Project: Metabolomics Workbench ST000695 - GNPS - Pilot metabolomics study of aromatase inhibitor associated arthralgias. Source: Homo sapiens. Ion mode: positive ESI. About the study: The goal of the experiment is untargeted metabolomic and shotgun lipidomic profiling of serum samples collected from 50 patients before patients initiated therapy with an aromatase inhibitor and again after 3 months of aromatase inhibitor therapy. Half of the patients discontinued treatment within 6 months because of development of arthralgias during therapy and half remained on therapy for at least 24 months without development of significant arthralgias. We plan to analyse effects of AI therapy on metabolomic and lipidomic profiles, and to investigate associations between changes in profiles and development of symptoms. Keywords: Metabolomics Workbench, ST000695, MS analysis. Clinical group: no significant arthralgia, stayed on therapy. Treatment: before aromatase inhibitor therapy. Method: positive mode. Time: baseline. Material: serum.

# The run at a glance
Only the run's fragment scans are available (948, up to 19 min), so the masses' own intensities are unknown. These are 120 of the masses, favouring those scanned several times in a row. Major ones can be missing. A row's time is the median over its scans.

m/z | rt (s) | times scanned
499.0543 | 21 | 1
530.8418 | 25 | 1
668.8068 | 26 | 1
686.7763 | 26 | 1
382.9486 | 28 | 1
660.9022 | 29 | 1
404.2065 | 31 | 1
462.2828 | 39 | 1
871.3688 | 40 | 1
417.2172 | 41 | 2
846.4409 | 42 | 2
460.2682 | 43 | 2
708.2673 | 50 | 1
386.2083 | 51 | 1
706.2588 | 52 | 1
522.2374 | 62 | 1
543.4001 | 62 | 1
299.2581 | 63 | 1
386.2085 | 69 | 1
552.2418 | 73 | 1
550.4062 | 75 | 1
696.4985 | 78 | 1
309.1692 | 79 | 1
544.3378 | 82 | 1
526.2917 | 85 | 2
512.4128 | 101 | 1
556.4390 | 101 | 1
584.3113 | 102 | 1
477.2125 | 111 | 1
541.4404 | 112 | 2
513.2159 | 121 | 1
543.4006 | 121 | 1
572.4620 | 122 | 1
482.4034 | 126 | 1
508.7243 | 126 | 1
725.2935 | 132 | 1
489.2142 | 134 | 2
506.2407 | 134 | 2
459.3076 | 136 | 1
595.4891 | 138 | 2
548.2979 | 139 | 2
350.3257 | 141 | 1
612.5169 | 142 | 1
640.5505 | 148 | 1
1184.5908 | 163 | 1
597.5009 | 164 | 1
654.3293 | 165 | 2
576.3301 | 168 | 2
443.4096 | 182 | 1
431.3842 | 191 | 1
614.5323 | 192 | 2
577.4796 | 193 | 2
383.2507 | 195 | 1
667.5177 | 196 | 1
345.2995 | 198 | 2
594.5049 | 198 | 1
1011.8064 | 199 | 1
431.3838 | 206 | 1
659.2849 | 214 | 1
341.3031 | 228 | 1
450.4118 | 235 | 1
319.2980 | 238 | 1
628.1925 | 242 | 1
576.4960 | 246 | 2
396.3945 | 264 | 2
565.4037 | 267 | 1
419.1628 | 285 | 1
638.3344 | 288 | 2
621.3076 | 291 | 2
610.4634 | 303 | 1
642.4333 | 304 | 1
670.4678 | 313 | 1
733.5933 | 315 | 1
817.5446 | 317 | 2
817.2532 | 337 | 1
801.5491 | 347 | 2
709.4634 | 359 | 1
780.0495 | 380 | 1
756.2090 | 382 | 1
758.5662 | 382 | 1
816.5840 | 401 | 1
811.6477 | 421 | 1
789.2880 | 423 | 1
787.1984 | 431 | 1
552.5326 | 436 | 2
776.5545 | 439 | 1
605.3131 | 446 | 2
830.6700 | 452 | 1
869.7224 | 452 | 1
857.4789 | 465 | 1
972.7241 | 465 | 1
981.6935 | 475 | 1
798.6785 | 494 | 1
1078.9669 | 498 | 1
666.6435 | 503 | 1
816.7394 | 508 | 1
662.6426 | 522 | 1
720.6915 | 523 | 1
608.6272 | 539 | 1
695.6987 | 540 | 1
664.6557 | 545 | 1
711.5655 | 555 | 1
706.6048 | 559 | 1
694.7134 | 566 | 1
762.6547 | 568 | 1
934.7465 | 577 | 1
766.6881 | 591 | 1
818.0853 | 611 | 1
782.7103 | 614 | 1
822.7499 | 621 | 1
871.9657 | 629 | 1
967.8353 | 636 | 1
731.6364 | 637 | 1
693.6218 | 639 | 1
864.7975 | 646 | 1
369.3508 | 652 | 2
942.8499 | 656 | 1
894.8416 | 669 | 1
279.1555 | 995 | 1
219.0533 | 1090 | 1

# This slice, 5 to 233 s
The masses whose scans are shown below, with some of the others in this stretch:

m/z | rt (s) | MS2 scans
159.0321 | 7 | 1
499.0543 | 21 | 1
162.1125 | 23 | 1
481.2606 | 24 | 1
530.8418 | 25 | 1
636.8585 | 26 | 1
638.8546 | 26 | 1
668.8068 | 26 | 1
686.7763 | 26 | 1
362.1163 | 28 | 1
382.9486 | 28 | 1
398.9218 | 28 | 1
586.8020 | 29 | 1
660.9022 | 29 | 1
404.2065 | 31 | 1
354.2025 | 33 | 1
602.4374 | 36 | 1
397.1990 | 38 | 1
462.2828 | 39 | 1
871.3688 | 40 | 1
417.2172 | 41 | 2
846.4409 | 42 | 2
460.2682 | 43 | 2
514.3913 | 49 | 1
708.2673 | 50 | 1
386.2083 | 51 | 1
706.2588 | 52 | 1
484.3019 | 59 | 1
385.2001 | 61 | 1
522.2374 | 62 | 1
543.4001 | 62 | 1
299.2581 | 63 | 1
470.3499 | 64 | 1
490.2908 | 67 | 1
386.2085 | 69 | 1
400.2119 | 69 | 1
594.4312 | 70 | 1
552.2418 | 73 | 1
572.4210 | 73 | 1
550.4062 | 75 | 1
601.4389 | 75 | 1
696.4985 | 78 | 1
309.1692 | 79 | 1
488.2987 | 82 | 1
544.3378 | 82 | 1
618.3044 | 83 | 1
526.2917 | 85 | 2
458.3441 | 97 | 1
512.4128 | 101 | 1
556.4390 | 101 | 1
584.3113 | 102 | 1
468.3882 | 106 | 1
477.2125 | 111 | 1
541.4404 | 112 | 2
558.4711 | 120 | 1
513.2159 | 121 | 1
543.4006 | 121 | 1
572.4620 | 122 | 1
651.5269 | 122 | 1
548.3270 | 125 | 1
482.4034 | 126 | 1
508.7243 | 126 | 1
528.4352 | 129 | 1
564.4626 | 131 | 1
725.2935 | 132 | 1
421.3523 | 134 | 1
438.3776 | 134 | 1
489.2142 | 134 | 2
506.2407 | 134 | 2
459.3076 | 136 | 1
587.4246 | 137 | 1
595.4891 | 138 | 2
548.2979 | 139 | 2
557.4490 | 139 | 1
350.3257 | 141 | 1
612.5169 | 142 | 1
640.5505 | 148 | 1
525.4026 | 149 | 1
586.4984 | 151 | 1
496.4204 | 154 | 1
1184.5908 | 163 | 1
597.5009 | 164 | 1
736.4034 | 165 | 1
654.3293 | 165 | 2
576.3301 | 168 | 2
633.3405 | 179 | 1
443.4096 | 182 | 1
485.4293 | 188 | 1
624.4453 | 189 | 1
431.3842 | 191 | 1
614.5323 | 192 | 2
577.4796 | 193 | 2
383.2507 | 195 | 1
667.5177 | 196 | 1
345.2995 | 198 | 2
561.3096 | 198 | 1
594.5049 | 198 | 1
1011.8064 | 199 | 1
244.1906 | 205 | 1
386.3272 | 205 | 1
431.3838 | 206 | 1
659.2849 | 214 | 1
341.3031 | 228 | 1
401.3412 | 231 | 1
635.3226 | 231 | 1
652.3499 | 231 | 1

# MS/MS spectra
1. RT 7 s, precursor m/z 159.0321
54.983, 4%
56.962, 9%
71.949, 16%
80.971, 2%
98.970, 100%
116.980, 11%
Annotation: Reads as inorganic or metal-containing ion. Confidence 0.80.

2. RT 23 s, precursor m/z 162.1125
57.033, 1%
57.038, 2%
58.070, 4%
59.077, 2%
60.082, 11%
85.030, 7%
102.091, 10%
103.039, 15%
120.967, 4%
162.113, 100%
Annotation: Best ion formula, uncertain: C7H16NO3+. A better scan would help confirm this.

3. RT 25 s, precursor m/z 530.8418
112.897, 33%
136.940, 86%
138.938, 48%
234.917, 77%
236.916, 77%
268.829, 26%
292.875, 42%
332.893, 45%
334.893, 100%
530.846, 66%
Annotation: Reads as inorganic or metal-containing ion. Confidence 0.80.

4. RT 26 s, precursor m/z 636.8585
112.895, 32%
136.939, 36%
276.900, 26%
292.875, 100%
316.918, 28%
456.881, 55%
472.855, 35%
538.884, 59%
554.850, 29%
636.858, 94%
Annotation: Reads as inorganic or metal-containing ion. Confidence 0.80.

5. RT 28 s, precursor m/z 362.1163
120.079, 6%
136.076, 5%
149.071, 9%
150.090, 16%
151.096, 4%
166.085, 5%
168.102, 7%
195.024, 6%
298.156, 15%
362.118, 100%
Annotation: C17H19N3O4S, [M+H]+: Omeprazole sulfone or an isomer (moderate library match). COc1ccc2[nH]c(S(=O)(=O)Cc3ncc(C)c(OC)c3C)nc2c1.
Annotated peaks: 362.118 = C17H20N3O4S+ precursor; 298.156 = C17H20N3O2+; 168.102 = C9H14NO2+; 150.090 = C9H12NO+; 149.071 = C8H9N2O+; 136.076 = C8H10NO+

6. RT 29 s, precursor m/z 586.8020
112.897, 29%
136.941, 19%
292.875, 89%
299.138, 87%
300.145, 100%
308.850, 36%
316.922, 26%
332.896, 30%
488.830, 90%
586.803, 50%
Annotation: Reads as inorganic or metal-containing ion. Confidence 0.80.

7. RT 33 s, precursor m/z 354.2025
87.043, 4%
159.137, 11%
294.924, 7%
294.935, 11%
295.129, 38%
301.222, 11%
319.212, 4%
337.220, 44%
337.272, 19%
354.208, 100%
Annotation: Mass differences fit C3H9N to 295.129. Small ions: 87.043 C4H7O2+. No confident formula. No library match.

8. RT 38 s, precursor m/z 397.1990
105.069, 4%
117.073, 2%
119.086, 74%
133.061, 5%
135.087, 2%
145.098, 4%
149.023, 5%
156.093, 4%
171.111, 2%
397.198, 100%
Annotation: Ion formula C24H29O5+; adduct and structure open. Confidence 0.96.
Annotated peaks: 397.198 = C24H29O5+ precursor; 149.023 = C8H5O3+; 119.086 = C9H11+; 105.069 = C8H9+
Possible structures for C24H30O6 [M+H-H2O]+ (probability): Dimethyldibenzylidene sorbitol, Cc1ccc(C2OC3COC(c4ccc(C)c(C)c4)OC3C(C(O)CO)O2)cc1C 0.21; Cc1ccc(C)c(C2OC3COC(c4cc(C)ccc4C)OC3C(C(O)CO)O2)c1 0.07; something else 0.72

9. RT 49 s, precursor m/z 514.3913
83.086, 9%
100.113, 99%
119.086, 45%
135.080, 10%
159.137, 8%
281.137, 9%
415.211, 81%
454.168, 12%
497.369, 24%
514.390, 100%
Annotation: Mass differences fit NH3 to 497.369. Small ions: 119.086 C9H11+, 100.113 C6H14N+, 83.086 C6H11+. No confident formula. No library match.

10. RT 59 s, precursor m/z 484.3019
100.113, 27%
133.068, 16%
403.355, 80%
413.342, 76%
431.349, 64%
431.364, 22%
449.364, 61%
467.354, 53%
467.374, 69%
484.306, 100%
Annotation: Small ions: 100.113 C6H14N+. No confident formula. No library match.

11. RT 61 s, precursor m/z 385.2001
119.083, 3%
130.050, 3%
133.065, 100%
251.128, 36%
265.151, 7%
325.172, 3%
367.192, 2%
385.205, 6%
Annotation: Ion C23H29O5+, likely [M+H]+ of C23H28O5; structure open. Confidence 0.85.
Annotated peaks: 385.205 = C23H29O5+ precursor; 251.128 = C14H19O4+; 133.065 = C9H9O+

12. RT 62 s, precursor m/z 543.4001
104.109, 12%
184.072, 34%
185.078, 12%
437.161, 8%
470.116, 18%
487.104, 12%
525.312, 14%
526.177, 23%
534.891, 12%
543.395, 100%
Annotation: No confident formula. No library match.

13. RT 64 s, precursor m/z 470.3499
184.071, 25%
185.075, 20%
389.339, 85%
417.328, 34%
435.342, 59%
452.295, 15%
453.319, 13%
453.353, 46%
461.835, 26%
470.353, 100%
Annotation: No confident formula. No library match.

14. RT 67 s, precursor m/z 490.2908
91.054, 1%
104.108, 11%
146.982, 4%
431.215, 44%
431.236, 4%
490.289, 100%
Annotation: A weak lead: LPC 14:0, C22H46NO7P, [M+Na]+. Confidence 0.52.
Annotated peaks: 490.289 = C22H46NNaO7P+ precursor; 431.215 = C19H37NaO7P+; 146.982 = C2H5NaO4P+

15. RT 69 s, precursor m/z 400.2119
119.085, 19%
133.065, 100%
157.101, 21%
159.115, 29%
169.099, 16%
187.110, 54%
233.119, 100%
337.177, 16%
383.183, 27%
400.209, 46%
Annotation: Ion C23H30NO5+, likely [M+NH4]+ of C23H26O5; structure open. Confidence 0.92.
Annotated peaks: 400.209 = C23H30NO5+ precursor; 383.183 = C23H27O5+; 233.119 = C14H17O3+; 157.101 = C12H13+; 133.065 = C9H9O+; 119.085 = C9H11+

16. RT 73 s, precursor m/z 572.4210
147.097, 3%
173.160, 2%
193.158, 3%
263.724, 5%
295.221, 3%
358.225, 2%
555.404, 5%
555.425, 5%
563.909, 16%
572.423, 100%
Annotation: No confident formula. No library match.

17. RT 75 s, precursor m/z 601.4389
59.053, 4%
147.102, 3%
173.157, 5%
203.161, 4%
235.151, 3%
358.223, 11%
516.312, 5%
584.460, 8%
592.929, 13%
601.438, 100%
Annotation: No confident formula. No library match.

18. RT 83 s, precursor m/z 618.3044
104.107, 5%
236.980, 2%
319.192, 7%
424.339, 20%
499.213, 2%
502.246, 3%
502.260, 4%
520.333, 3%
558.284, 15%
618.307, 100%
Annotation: Mass differences fit C2H4O2 to 558.284, H3PO4 to 520.333. Small ions: 104.107 C5H14NO+. Commonly read as 104.107 (choline), though other structures fit. No confident formula. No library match.

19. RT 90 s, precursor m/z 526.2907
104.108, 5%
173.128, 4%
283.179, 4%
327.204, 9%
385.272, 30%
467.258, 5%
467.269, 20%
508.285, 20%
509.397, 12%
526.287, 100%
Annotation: Level 3: LPE 22:6 | C27H44NO7P | [M+H]+.
Annotated peaks: 526.287 = C27H45NO7P+ precursor; 508.285 = C27H43NO6P+; 467.258 = C25H40O6P+; 283.179 = C15H25NO4+•

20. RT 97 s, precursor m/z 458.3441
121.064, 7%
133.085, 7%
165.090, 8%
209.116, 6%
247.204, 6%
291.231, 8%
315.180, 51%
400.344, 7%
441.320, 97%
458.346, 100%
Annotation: Ion C25H48NO6+, likely [M+NH4]+ of C25H44O6; structure open. Confidence 0.98.
Annotated peaks: 458.346 = C25H48NO6+ precursor; 441.320 = C25H45O6+; 400.344 = C23H46NO4+; 315.180 = C16H27O6+; 247.204 = C17H27O+; 209.116 = C12H17O3+; 165.090 = C10H13O2+; 121.064 = C8H9O+
Possible structures for C25H44O6 [M+NH4]+ (probability): CCCCCCC(C)(C)c1ccc(OCCOCCOCCOCCOCCO)cc1 0.50; CCCCCCCCCc1ccc(OCCOCCOCCOCCOCCO)cc1 0.06; CCC(C)CCC(CC)c1ccc(OCCOCCOCCOCCOCCO)cc1 0.04; CCCCCC(C)(CC)c1ccc(OCCOCCOCCOCCOCCO)cc1 0.04; something else 0.36

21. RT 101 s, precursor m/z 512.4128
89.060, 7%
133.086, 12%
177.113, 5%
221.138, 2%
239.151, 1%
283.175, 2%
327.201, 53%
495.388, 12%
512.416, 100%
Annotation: Ion C26H58NO8+, likely [M+NH4]+ of C26H54O8; structure open. Confidence 0.97.
Annotated peaks: 512.416 = C26H58NO8+ precursor; 495.388 = C26H55O8+; 327.201 = C14H31O8+; 283.175 = C12H27O7+; 177.113 = C8H17O4+; 133.086 = C6H13O3+; 89.060 = C4H9O2+
Possible structures for C26H54O8 [M+NH4]+ (probability): Dodecylheptaglycol, CCCCCCCCCCCCOCCOCCOCCOCCOCCOCCOCCO 0.18; CCCCCCCCCCC(C)OCCOCCOCCOCCOCCOCCOCCO (in silico) 0.07; CCCCCCCC(CCCC)OCCOCCOCCOCCOCCOCCOCCO 0.06; something else 0.69

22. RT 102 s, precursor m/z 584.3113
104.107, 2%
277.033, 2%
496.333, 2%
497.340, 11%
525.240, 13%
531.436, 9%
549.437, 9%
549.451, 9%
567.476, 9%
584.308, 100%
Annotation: Mass differences fit C3H9N to 525.240. Small ions: 104.107 C5H14NO+. Commonly read as 104.107 (choline), though other structures fit. No confident formula. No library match.

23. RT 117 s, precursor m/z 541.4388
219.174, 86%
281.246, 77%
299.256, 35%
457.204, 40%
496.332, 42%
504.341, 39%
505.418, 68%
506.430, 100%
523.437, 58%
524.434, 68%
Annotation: Best ion formula, uncertain: C32H61O6+. The call may need more than this one scan.

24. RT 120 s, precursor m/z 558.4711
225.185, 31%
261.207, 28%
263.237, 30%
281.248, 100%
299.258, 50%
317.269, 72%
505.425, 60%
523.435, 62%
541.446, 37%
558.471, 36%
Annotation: Best ion formula, uncertain: C32H64NO6+. Confidence 0.89.
Annotated peaks: 558.471 = C32H64NO6+ precursor; 541.446 = C32H61O6+; 523.435 = C32H59O5+; 505.425 = C32H57O4+; 317.269 = C18H37O4+; 299.258 = C18H35O3+; 281.248 = C18H33O2+; 263.237 = C18H31O+; 261.207 = C14H29O4+; 225.185 = C14H25O2+

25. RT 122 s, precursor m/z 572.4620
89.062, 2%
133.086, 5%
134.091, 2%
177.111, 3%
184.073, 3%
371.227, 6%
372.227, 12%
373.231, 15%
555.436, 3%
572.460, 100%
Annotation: Best ion formula, uncertain: C29H64NO9+. The selected precursor is its M+2 isotope peak.

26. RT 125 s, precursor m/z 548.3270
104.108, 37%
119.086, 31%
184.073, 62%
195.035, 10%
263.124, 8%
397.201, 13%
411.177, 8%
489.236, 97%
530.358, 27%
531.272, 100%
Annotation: Small ions: 119.086 C9H11+, 104.108 C5H14NO+. Commonly read as 104.108 (choline), though other structures fit. No confident formula. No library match.

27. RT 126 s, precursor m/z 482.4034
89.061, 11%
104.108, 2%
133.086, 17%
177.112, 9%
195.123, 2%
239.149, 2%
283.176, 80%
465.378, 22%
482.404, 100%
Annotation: Ion C25H56NO7+, likely [M+NH4]+ of C25H52O7; structure open. Confidence 0.94.
Annotated peaks: 482.404 = C25H56NO7+ precursor; 465.378 = C25H53O7+; 283.176 = C12H27O7+
Possible structures for C25H52O7 [M+NH4]+ (probability): CCCCCCCCCCCCCOCCOCCOCCOCCOCCOCCO 0.22; CCCCCCCCCCCC(C)OCCOCCOCCOCCOCCOCCO (in silico) 0.10; something else 0.68

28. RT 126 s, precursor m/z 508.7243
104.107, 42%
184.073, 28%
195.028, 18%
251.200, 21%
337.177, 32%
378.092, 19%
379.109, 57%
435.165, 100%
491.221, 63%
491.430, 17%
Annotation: Small ions: 104.107 C5H14NO+. Commonly read as 104.107 (choline), though other structures fit. No confident formula. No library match.

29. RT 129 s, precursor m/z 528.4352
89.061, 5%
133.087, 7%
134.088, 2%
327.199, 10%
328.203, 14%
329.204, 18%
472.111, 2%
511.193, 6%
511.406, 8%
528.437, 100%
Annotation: Best ion formula, uncertain: C27H60NO8+. The selected precursor is its M+2 isotope peak.

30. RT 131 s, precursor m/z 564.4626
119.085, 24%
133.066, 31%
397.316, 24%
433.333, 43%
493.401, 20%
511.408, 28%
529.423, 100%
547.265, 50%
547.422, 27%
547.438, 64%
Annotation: Mass differences fit NH3 to 547.438. No confident formula. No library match.

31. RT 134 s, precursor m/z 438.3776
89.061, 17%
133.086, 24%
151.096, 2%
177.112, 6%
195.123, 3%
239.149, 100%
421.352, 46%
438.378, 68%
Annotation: Ion C23H52NO6+, likely [M+NH4]+ of C23H48O6; structure open. Confidence 0.98. Class: Organooxygen compounds.
Annotated peaks: 438.378 = C23H52NO6+ precursor; 421.352 = C23H49O6+; 239.149 = C10H23O6+
Possible structures for C23H48O6 [M+NH4]+ (probability): 2-[2-[2-[2-(2-tridecoxyethoxy)ethoxy]ethoxy]ethoxy]ethanol, CCCCCCCCCCCCCOCCOCCOCCOCCOCCO 0.20; CCCCCCCCCCCC(C)OCCOCCOCCOCCOCCO (in silico) 0.08; CC(C)CC(C)CCCC(C)CCOCCOCCOCCOCCOCCO 0.03; something else 0.69

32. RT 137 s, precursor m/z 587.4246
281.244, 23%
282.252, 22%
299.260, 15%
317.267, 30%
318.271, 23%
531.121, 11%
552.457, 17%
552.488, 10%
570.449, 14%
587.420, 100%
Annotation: No confident formula. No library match.

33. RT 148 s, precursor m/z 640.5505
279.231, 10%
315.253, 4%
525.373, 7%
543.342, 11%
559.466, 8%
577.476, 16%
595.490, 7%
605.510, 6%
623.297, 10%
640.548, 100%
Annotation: Best ion formula, uncertain: C38H74NO6+. A better scan would help confirm this.

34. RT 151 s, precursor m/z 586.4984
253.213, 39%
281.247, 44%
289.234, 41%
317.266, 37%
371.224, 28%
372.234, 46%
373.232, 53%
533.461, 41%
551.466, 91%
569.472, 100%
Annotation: Best ion formula, uncertain: C34H68NO6+. The call may need more than this one scan.

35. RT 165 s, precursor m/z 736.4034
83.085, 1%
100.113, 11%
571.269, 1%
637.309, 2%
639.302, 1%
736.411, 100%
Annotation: Small ions: 100.113 C6H14N+, 83.085 C6H11+. No confident formula. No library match.

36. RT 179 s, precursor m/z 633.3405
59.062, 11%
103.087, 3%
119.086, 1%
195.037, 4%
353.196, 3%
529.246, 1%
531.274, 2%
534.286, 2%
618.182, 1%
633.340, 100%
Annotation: Small ions: 119.086 C9H11+, 103.087 C4H11N2O+. No confident formula. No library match.

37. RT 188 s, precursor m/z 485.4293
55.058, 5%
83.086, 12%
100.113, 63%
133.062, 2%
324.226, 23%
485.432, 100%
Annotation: Best ion formula, uncertain: C28H57N2O4+. Confidence 0.59.
Annotated peaks: 485.432 = C28H57N2O4+ precursor; 100.113 = C6H14N+; 83.086 = C6H11+

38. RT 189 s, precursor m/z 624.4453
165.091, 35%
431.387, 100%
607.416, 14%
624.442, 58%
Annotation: Ion C35H62NO8+, likely [M+NH4]+ of C35H58O8; structure open. Confidence 1.00. Class: Prenol lipids.
Annotated peaks: 624.442 = C35H62NO8+ precursor; 607.416 = C35H59O8+; 431.387 = C29H51O2+; 165.091 = C10H13O2+
Possible structures for C35H58O8 [M+NH4]+ (probability): Cc1c(C)c2c(c(C)c1OC1OC(C(=O)O)C(O)C(O)C1O)CCC(C)(CCCC(C)CCCC(C)CCCC(C)C)O2 (in silico) 0.23; something else 0.77

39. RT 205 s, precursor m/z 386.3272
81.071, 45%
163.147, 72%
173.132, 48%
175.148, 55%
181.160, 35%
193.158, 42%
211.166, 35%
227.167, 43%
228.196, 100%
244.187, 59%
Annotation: Small ions: 81.071 C6H9+. No confident formula. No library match.

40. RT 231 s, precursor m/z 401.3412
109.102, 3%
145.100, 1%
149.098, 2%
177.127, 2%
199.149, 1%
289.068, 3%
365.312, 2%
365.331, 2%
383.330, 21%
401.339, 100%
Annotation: Ion C27H45O2+, likely [M+H]+ of C27H44O2; structure open. Confidence 0.92.
Annotated peaks: 401.339 = C27H45O2+ precursor; 383.330 = C27H43O+; 199.149 = C15H19+; 177.127 = C12H17O+; 145.100 = C11H13+; 109.102 = C8H13+
Possible structures for C27H44O2 [M+H]+ (probability): 7alpha-Hydroxy-4-cholesten-3-one, CC(C)CCCC(C)C1CCC2C3C(O)C=C4CC(=O)CCC4(C)C3CCC12C 0.26; 7-Dehydrocholesterol 5,6-oxide, CC(C)CCCC(C)C1CCC2C3=CC4OC45CC(O)CCC5(C)C3CCC21C 0.08; CC(C)CCCC(C)C1CCC2C3C(O)CC4=CCC(=O)CC4(C)C3CCC12C 0.06; CC(C)CCCC(C)C1CCC2C3C(=O)C=C4CCCC(O)C4(C)C3CCC12C 0.04; CC(C)CCCC(C)C1CCC2C3CC=C4C=C(O)CC(O)C4(C)C3CCC12C 0.04; something else 0.52

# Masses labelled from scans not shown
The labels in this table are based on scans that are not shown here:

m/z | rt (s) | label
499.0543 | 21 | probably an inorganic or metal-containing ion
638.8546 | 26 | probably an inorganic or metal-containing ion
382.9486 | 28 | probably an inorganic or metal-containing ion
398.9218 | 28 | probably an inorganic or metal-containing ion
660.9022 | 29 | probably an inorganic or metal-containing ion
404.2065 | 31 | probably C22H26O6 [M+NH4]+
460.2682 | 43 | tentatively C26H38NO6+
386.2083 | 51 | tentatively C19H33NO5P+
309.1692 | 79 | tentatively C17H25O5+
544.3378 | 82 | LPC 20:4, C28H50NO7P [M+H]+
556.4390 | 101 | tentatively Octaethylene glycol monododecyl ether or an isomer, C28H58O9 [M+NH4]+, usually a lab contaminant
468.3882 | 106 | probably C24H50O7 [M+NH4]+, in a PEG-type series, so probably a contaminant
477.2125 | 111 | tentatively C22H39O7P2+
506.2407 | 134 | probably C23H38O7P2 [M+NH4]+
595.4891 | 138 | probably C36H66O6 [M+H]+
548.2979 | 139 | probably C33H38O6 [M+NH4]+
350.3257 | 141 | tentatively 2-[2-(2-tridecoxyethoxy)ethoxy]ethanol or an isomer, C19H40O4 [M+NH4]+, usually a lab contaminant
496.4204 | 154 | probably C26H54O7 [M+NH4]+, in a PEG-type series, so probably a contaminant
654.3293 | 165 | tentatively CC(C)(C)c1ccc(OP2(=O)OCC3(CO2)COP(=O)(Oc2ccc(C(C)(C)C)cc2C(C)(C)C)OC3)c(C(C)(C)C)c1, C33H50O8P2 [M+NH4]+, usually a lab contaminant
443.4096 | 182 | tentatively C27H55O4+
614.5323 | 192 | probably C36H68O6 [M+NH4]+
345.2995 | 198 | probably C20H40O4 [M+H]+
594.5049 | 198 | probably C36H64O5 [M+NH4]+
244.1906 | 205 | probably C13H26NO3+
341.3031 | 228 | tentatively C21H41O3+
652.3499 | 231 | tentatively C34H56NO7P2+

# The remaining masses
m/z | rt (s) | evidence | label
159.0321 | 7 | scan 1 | probably an inorganic or metal-containing ion
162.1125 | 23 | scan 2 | tentatively C7H16NO3+
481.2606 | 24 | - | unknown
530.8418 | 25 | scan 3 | probably an inorganic or metal-containing ion
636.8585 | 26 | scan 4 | probably an inorganic or metal-containing ion
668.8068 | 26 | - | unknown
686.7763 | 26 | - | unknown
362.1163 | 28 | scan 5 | tentatively Omeprazole sulfone or an isomer, C17H19N3O4S [M+H]+
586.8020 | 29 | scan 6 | probably an inorganic or metal-containing ion
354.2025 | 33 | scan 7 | unknown
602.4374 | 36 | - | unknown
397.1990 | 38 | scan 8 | C24H29O5+
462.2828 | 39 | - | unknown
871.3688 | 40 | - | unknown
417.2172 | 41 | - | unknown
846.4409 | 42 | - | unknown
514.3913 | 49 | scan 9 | unknown
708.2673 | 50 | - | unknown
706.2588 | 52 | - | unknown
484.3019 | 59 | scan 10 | unknown
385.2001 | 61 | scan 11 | probably C23H28O5 [M+H]+
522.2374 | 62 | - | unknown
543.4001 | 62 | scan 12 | unknown
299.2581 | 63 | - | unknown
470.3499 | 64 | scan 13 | unknown
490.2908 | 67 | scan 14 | tentatively LPC 14:0, C22H46NO7P [M+Na]+
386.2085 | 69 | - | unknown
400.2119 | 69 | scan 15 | probably C23H26O5 [M+NH4]+
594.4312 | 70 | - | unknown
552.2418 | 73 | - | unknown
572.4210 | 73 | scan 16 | unknown
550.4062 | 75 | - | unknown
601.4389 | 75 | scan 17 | unknown
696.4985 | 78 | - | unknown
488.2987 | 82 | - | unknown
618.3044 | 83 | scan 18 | unknown
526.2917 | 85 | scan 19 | LPE 22:6, C27H44NO7P [M+H]+
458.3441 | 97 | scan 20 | probably C25H44O6 [M+NH4]+
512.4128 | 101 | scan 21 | probably C26H54O8 [M+NH4]+, in a PEG-type series, so probably a contaminant
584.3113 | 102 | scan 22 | unknown
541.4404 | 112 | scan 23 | tentatively C32H61O6+
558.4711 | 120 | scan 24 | tentatively C32H64NO6+
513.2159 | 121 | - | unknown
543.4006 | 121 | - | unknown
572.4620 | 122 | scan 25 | perhaps an isotope peak of C29H64NO9+
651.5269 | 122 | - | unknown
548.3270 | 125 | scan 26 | unknown
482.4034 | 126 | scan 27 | probably C25H52O7 [M+NH4]+, in a PEG-type series, so probably a contaminant
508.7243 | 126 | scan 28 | unknown
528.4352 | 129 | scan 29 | perhaps an isotope peak of C27H60NO8+
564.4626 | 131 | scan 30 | unknown
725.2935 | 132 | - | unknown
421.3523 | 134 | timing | probably [M+H]+ of the molecule that gives 438.3776 (C23H48O6), in a PEG-type series, so probably a contaminant
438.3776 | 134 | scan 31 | probably C23H48O6 [M+NH4]+, in a PEG-type series, so probably a contaminant
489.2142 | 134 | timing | probably [M+H]+ of the molecule that gives 506.2407 (C23H38O7P2)
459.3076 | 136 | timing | probably [M+K]+ of the molecule that gives 438.3776 (C23H48O6), in a PEG-type series, so probably a contaminant
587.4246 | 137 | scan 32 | unknown
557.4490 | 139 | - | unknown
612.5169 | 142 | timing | probably [M+NH4]+ of the molecule that gives 595.4891 (C36H66O6)
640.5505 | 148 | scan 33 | tentatively C38H74NO6+
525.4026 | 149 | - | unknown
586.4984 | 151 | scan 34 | tentatively C34H68NO6+
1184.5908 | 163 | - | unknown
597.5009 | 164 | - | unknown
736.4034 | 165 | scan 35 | unknown
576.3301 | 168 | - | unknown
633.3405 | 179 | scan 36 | unknown
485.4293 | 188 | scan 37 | tentatively C28H57N2O4+
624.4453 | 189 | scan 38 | probably C35H58O8 [M+NH4]+
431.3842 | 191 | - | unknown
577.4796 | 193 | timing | probably [M+H]+ of the molecule that gives 594.5049 (C36H64O5)
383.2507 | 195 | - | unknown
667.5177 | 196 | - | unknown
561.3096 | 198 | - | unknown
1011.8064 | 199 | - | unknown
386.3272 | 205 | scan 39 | unknown
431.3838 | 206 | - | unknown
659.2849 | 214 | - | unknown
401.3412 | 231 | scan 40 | probably C27H44O2 [M+H]+
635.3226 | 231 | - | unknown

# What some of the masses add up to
- At 134 s, 3 masses probably come from one molecule, C23H48O6, in a PEG-type series, so probably a contaminant: 438.3776 [M+NH4]+, 421.3523 [M+H]+ and 459.3076 [M+K]+.
- At 134 s, 2 masses probably come from one molecule, C23H38O7P2: 506.2407 [M+NH4]+ and 489.2142 [M+H]+.
- At 138 s, 2 masses probably come from one molecule, C36H66O6: 595.4891 [M+H]+ and 612.5169 [M+NH4]+.
- At 198 s, 2 masses probably come from one molecule, C36H64O5: 594.5049 [M+NH4]+ and 577.4796 [M+H]+.